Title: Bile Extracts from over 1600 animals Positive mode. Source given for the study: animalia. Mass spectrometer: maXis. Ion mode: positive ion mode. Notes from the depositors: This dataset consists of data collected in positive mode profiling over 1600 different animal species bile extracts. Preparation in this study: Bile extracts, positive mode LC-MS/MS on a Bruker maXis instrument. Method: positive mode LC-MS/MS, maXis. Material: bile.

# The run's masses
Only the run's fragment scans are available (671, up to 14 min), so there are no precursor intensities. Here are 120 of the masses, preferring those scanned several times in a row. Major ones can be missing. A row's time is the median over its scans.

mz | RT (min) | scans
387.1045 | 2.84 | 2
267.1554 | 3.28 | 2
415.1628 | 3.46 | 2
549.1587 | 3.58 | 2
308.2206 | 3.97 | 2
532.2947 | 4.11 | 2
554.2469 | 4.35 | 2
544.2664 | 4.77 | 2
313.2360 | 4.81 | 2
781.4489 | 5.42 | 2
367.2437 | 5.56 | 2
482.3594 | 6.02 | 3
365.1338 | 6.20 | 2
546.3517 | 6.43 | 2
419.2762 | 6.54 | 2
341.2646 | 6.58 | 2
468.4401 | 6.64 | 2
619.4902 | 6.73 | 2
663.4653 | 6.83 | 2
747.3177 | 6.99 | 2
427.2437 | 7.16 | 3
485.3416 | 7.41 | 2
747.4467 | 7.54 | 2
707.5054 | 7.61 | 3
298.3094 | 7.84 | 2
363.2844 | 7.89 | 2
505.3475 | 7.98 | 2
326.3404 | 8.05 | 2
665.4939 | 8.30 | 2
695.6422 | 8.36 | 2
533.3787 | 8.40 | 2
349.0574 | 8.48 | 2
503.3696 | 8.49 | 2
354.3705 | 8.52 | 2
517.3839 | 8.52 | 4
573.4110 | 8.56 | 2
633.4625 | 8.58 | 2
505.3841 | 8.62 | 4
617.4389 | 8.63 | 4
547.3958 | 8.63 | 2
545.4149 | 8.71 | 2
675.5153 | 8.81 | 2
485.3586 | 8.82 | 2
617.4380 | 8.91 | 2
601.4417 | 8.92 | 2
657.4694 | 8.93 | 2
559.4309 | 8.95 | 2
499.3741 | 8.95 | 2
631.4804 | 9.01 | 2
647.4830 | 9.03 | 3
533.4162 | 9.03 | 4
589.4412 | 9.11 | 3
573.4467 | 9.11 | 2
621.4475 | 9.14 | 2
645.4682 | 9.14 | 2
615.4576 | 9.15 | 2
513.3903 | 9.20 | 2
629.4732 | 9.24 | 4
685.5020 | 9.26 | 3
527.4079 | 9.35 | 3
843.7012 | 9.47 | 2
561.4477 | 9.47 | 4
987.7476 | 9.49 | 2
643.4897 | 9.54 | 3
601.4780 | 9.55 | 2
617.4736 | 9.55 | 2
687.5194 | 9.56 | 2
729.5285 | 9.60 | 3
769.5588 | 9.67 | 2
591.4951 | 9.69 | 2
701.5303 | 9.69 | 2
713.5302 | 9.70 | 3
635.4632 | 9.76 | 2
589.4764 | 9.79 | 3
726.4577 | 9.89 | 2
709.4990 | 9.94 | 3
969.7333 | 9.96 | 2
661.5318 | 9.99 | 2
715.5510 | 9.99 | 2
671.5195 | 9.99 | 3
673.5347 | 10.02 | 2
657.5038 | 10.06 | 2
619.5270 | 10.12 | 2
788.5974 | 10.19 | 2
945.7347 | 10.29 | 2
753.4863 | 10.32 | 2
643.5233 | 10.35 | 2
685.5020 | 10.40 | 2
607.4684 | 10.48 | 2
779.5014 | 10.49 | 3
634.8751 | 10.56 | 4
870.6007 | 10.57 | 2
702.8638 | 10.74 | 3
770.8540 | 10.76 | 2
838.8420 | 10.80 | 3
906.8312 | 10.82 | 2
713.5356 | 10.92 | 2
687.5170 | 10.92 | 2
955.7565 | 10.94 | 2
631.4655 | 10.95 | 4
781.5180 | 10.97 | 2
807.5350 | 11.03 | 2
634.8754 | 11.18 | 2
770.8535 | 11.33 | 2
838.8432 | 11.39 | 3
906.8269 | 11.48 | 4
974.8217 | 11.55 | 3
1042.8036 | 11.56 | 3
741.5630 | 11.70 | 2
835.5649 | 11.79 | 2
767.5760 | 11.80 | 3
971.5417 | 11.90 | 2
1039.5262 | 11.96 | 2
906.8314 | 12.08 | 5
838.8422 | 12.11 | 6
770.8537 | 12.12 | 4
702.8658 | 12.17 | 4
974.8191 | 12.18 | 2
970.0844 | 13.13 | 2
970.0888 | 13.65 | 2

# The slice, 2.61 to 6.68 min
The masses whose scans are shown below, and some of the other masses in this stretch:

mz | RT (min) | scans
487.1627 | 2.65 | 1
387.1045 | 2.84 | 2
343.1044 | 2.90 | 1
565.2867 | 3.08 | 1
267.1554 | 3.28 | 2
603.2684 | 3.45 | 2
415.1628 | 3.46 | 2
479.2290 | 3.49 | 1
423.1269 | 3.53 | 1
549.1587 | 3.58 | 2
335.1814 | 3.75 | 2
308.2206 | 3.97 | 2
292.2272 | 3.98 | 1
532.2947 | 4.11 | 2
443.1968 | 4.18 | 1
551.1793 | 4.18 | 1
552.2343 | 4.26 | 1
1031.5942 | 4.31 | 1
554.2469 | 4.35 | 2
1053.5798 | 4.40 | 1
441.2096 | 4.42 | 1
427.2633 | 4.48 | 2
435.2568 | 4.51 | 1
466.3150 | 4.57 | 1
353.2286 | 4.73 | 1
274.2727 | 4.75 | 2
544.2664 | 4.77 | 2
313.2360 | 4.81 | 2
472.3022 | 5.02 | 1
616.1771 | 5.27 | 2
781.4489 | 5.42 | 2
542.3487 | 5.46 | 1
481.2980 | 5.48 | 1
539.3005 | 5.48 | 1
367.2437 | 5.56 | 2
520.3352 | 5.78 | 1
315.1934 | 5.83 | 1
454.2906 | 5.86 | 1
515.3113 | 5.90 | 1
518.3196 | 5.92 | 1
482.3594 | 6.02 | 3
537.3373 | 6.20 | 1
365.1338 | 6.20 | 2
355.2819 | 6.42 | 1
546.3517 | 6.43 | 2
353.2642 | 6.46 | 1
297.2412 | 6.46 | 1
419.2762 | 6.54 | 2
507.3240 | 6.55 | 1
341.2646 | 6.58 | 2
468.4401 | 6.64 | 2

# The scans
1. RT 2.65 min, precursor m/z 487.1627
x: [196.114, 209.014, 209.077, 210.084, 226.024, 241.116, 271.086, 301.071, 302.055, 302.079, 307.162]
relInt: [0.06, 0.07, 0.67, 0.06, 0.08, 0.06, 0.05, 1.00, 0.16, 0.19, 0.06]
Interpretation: Formula candidates: C23H27N4O6S+, score 0.09.

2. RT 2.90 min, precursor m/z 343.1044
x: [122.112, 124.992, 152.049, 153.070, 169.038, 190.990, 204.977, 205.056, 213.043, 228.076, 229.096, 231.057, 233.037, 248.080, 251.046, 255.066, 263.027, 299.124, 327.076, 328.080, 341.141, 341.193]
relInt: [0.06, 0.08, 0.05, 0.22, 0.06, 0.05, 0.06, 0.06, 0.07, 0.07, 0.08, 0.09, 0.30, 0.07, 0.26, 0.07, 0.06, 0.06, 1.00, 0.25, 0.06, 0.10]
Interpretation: Formula candidates: C14H20N2O6P+, score 0.09.

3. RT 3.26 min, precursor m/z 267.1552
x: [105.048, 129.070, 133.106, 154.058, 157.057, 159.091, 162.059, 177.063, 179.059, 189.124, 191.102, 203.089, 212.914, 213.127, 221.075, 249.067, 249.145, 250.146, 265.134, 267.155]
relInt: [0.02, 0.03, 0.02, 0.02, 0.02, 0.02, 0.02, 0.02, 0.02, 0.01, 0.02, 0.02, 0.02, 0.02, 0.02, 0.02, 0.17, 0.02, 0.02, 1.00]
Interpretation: Mass differences fit H2O to 249.145. Tentatively Brassylic acid, O=C(O)CCCCCCCCCCCC(=O)O or a related isomer (C13H24O4, [M+Na]+). A better scan would help confirm this.
Candidates for C13H24O4 [M+Na]+, with the chance of each:
Brassylic acid, O=C(O)CCCCCCCCCCCC(=O)O 0.34
something else 0.66

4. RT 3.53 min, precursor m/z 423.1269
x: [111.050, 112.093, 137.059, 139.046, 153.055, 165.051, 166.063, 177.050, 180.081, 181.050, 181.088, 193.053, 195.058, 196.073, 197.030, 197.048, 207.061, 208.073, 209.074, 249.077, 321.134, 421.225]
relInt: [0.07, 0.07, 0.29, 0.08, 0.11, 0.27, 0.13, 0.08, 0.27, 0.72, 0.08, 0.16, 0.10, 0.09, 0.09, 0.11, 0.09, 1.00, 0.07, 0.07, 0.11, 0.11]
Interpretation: Ion C20H23O10+, likely [M+H]+ of C20H22O10; structure open. A better scan would help confirm this.
Candidates for C20H22O10 [M+H]+, with the chance of each:
COc1cc(C(=O)C(CO)Oc2c(OC)cc(C(=O)O)cc2OC)cc(OC)c1O 0.42
something else 0.58

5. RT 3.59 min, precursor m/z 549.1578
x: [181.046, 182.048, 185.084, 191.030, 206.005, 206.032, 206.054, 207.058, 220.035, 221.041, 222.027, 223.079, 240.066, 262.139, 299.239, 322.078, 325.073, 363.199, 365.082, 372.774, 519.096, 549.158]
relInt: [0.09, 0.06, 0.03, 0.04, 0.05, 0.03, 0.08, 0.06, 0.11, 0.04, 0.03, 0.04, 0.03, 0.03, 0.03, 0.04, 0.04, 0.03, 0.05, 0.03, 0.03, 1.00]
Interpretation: Peaks explained: 365.082 C15H18NaO9+, 223.079 C8H15O7+, 181.046 C7H10NaO4+. Best ion formula, uncertain: C24H30NaO13+.
Candidates for C24H30O13 [M+Na]+, with the chance of each:
COc1cc(C(=O)OCC2OC(Oc3cc(OC)c(OC)c(OC)c3)C(O)C(O)C2O)cc(OC)c1O 0.16
something else 0.84

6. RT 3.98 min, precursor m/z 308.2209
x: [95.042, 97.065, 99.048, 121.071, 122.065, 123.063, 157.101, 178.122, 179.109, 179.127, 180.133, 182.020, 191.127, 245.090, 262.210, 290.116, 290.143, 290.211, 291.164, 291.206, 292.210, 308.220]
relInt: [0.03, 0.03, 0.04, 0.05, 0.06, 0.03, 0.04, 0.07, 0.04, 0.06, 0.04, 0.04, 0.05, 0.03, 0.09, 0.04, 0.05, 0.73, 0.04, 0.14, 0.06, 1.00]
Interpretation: Mass differences fit H2O to 290.211. Ion C18H30NO3+, likely [M+H]+ of C18H29NO3; structure open. A better scan would help confirm this.

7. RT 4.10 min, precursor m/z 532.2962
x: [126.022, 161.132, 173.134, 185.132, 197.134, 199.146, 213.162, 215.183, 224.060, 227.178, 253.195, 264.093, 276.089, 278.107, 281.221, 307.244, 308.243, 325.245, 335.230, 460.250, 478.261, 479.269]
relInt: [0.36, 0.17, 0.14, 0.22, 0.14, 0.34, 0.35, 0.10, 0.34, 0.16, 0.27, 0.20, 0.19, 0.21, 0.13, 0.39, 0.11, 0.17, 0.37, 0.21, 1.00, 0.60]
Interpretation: Fragment formulas: 479.269 C23H43O8S+, 478.261 C26H40NO5S+. Ion C26H46NO8S+, likely [M+H]+ of C26H45NO8S; structure open. Likely class: Steroids and steroid derivatives.
Candidates for C26H45NO8S [M+H]+, with the chance of each:
CC(CC(O)C(=O)NCCS(=O)(=O)O)C1CCC2C3C(O)CC4CC(O)CCC4(C)C3CC(O)C12C 0.45
CC(CC(O)C(=O)NCCS(=O)(=O)O)C1CC(O)C2C3C(O)CC4CC(O)CCC4(C)C3CCC12C 0.07
something else 0.48

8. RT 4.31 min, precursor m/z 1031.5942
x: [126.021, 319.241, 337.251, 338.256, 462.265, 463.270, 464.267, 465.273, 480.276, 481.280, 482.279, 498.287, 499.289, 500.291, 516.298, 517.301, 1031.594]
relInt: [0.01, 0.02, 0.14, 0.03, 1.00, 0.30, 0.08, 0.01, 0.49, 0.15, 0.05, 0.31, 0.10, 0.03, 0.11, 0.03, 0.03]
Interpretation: Ion formula C52H91N2O14S2+; adduct and structure open. Likely class: Steroids and steroid derivatives.

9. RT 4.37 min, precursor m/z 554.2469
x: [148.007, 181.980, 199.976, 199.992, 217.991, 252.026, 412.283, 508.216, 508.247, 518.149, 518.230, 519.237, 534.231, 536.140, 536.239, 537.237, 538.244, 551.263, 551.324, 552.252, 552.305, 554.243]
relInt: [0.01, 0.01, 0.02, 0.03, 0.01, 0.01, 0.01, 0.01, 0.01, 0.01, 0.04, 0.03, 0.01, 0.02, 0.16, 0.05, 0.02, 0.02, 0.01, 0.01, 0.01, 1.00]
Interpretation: Mass differences fit H2O to 536.239, 2 H2O to 518.230.

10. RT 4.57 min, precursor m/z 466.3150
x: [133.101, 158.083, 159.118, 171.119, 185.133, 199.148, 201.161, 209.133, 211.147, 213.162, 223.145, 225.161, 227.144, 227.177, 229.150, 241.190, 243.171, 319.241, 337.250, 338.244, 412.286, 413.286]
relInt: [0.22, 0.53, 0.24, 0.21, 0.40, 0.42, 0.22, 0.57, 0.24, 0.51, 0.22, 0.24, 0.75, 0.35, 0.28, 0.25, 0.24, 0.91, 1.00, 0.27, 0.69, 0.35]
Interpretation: Fragments: 412.286 C26H38NO3+, 337.250 C24H33O+, 319.241 C24H31+, 227.144 C16H19O+. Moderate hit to glycocholic acid, CC(CCC(=O)NCC(=O)O)C1CCC2C3C(O)CC4CC(O)CCC4(C)C3CC(O)C12C; C26H43NO6 as [M+H]+. The formula is firmer than the structure. (Lipids and lipid-like molecules > Steroids and steroid derivatives)

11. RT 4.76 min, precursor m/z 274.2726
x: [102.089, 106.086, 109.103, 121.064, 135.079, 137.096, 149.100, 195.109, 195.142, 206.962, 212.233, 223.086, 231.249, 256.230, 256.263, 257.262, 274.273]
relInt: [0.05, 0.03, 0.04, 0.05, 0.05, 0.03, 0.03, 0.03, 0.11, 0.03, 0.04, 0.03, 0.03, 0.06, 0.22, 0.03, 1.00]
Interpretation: Mass differences fit H2O to 256.263. Ion C16H36NO2+, likely [M+H]+ of C16H35NO2; structure open.

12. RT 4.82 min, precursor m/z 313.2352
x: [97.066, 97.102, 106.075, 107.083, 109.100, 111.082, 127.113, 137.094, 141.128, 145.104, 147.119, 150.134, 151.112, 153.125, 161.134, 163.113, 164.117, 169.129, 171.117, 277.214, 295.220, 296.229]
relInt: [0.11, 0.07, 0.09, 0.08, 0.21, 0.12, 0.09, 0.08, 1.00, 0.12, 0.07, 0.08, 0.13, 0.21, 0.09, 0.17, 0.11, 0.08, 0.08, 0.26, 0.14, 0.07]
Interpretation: Mass differences fit 2 H2O to 277.214. Assigned product ions: 277.214 C18H29O2+, 141.128 C9H17O+. Ion C18H33O4+, likely [M+H]+ of C18H32O4; structure open. Likely class: Fatty Acyls.

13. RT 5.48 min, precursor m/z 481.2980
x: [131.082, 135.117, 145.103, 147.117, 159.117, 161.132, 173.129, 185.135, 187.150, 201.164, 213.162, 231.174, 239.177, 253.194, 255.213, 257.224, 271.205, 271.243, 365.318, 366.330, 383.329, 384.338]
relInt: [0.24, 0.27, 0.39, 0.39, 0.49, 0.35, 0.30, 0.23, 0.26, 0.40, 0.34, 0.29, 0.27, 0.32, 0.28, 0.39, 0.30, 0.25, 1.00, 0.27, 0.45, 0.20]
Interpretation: Fragment formulas: 383.329 C27H43O+, 201.164 C15H21+, 159.117 C12H15+, 147.117 C11H15+. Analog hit: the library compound | CC(CCC(CCO)OS(=O)(=O)O)C1CCC2C3C(O)CC4CC(O)CCC4(C)C3CC(O)C12C | [M+H-2H2O]+ | delta -1.9793 | +CH2 -O. Ion formula C27H45O5S+. Treat the relationship as a lead only.

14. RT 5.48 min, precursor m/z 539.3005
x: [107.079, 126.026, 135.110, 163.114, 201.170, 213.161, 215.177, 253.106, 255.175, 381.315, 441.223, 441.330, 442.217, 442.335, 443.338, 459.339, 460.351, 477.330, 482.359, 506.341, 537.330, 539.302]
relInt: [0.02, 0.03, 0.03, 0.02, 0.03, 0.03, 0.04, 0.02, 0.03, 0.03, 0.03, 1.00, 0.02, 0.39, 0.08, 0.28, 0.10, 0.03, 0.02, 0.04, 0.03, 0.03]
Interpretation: Ion C27H48NaO7S+, likely [M+Na]+ of C27H48O7S; structure open. Likely class: Steroids and steroid derivatives.

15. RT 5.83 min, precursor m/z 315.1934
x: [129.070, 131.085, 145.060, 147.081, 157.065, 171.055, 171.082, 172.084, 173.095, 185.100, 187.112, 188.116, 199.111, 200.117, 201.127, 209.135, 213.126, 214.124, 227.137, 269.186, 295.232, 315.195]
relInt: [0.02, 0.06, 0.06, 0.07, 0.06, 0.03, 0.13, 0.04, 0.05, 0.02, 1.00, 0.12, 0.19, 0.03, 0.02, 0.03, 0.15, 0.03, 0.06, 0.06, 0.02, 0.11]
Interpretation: Assigned ions: 213.126 C15H17O+, 199.111 C14H15O+, 187.112 C13H15O+, 171.082 C12H11O+. Level 2: 1,4a-dimethyl-9-oxo-7-propan-2-yl-3,4,10,10a-tetrahydro-2H-phenanthrene-1-carboxylic acid | C20H26O3 | [M+H]+ | CC(C)c1ccc2c(c1)C(=O)CC1C(C)(C(=O)O)CCCC21C. (Lipids and lipid-like molecules > Prenol lipids)

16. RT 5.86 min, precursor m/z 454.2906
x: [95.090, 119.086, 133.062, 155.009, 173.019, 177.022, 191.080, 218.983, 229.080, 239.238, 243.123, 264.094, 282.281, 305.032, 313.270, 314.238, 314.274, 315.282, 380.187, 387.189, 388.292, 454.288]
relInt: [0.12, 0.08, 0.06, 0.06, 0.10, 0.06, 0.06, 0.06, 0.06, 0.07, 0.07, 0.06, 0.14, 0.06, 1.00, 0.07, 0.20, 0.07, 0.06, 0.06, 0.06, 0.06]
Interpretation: Fragments are those of a lysophosphatidylethanolamine. Mass fits LPE 16:0, C21H44NO7P, as [M+H]+.

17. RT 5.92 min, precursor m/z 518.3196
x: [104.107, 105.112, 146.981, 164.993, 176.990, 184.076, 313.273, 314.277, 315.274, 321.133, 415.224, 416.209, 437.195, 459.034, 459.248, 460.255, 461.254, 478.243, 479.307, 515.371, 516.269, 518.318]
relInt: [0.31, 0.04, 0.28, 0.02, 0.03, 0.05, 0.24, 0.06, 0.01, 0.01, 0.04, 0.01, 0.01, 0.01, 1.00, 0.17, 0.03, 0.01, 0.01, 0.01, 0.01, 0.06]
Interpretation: Assigned product ions: 459.248 C21H41NaO7P+, 313.273 C19H37O3+, 146.981 C2H5NaO4P+, 104.107 C5H14NO+. Lipid LPC 16:0 (C24H50NO7P, [M+Na]+); chains and positions are not fixed.

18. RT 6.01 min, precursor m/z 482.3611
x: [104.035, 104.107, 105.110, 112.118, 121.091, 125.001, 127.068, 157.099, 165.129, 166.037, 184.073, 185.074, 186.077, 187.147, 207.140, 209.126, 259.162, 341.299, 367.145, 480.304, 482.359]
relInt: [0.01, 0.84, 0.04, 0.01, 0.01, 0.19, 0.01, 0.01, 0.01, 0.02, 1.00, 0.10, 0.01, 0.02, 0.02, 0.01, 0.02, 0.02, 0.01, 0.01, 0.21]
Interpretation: Fragments: 184.073 C5H15NO4P+, 125.001 C2H6O4P+, 104.107 C5H14NO+. Likely the lipid LPC O-16:0 (C24H52NO6P, [M+H]+).

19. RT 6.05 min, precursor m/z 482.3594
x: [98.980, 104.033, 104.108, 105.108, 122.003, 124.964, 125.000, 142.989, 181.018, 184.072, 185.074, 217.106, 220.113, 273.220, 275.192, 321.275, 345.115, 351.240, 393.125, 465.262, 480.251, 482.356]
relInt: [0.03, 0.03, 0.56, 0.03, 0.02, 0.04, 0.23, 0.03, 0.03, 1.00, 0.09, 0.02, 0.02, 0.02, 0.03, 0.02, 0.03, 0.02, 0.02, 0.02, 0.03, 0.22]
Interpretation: Likely the lipid LPC O-16:0 (C24H52NO6P, [M+H]+).

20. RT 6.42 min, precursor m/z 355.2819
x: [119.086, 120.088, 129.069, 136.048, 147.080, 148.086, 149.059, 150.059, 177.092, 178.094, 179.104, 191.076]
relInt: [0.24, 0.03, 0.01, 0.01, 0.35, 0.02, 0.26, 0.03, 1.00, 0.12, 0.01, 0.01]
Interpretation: Formula candidates: C21H39O4+, score 0.61. The first would be C21H38O4 as [M+H]+. Assuming C21H39O4+: peaks explained: 177.092 C11H13O2+, 147.080 C10H11O+.

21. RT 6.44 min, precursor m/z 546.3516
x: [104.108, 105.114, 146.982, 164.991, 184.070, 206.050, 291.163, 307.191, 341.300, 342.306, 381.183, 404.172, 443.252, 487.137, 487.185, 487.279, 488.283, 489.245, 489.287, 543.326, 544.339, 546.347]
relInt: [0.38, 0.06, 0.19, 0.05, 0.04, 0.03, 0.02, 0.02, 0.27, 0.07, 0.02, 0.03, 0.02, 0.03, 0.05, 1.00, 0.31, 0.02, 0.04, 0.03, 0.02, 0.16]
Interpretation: Tentative: LPC 18:0 (C26H54NO7P, [M+Na]+). Class: lysophosphatidylcholine.

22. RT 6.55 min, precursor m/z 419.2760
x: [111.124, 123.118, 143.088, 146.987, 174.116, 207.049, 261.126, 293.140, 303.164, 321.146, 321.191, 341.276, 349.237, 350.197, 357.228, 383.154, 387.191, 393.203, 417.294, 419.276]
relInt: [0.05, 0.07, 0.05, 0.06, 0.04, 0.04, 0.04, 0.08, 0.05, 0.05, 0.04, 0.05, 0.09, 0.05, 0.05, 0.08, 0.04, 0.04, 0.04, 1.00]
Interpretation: Ion formula C23H40NaO5+; adduct and structure open. Another ion of the same compound would help confirm this.

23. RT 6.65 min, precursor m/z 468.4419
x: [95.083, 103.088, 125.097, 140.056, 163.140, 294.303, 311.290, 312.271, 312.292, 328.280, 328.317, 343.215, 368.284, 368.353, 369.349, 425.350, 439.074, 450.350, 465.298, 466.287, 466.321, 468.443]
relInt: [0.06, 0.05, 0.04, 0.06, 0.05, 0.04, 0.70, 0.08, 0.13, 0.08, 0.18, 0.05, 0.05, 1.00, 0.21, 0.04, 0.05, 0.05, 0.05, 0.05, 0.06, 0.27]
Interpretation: Tentatively CCCCCCCCCCCCCCCCCC(=O)OCCN1C(C)(C)CC(O)CC1(C)C or a related isomer (C29H57NO3, [M+H]+). Likely class: Fatty Acyls. A better scan would help confirm this.

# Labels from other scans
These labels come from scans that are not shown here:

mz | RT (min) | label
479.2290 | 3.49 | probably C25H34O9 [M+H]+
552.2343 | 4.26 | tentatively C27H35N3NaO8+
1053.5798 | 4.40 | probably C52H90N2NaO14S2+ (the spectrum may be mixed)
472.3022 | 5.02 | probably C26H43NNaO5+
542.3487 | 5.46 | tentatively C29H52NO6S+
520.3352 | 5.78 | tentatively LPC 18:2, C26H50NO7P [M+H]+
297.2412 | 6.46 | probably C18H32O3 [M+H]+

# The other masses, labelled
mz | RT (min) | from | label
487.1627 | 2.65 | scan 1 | unlabelled
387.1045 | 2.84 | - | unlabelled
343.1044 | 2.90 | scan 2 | unlabelled
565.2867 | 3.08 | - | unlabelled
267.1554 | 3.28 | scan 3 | tentatively Brassylic acid or an isomer, C13H24O4 [M+Na]+, usually a lab contaminant
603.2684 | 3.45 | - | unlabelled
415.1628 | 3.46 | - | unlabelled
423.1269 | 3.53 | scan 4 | probably C20H22O10 [M+H]+
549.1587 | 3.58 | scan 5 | tentatively C24H30NaO13+
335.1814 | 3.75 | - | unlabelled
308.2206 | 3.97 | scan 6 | probably C18H29NO3 [M+H]+
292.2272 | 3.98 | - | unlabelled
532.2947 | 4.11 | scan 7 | probably C26H45NO8S [M+H]+
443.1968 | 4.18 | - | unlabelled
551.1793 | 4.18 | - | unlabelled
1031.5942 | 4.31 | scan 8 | C52H91N2O14S2+
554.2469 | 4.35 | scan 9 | unlabelled
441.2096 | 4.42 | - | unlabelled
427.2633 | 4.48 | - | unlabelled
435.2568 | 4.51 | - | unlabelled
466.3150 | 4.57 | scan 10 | tentatively glycocholic acid or an isomer, C26H43NO6 [M+H]+
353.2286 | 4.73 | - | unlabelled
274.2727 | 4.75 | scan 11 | probably C16H35NO2 [M+H]+
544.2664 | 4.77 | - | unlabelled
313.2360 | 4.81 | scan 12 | probably C18H32O4 [M+H]+
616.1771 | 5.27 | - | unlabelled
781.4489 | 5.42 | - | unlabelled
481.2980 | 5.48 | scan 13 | C27H45O5S+
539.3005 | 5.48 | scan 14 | probably C27H48O7S [M+Na]+
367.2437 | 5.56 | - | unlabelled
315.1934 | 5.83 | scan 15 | putatively 1,4a-dimethyl-9-oxo-7-propan-2-yl-3,4,10,10a-tetrahydro-2H-phenanthrene-1-carboxylic acid, C20H26O3 [M+H]+
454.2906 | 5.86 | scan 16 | LPE 16:0, C21H44NO7P [M+H]+
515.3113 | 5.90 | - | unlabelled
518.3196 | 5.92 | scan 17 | LPC 16:0, C24H50NO7P [M+Na]+
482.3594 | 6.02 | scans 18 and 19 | likely LPC O-16:0, C24H52NO6P [M+H]+
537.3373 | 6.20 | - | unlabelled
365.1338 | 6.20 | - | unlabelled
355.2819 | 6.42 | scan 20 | unlabelled
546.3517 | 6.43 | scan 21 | tentatively LPC 18:0 or an isomer, C26H54NO7P [M+Na]+
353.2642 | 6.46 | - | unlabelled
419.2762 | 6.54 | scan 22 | probably C23H40NaO5+
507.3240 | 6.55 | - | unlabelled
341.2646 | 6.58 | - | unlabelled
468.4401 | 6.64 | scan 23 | tentatively CCCCCCCCCCCCCCCCCC(=O)OCCN1C(C)(C)CC(O)CC1(C)C or an isomer, C29H57NO3 [M+H]+, usually a lab contaminant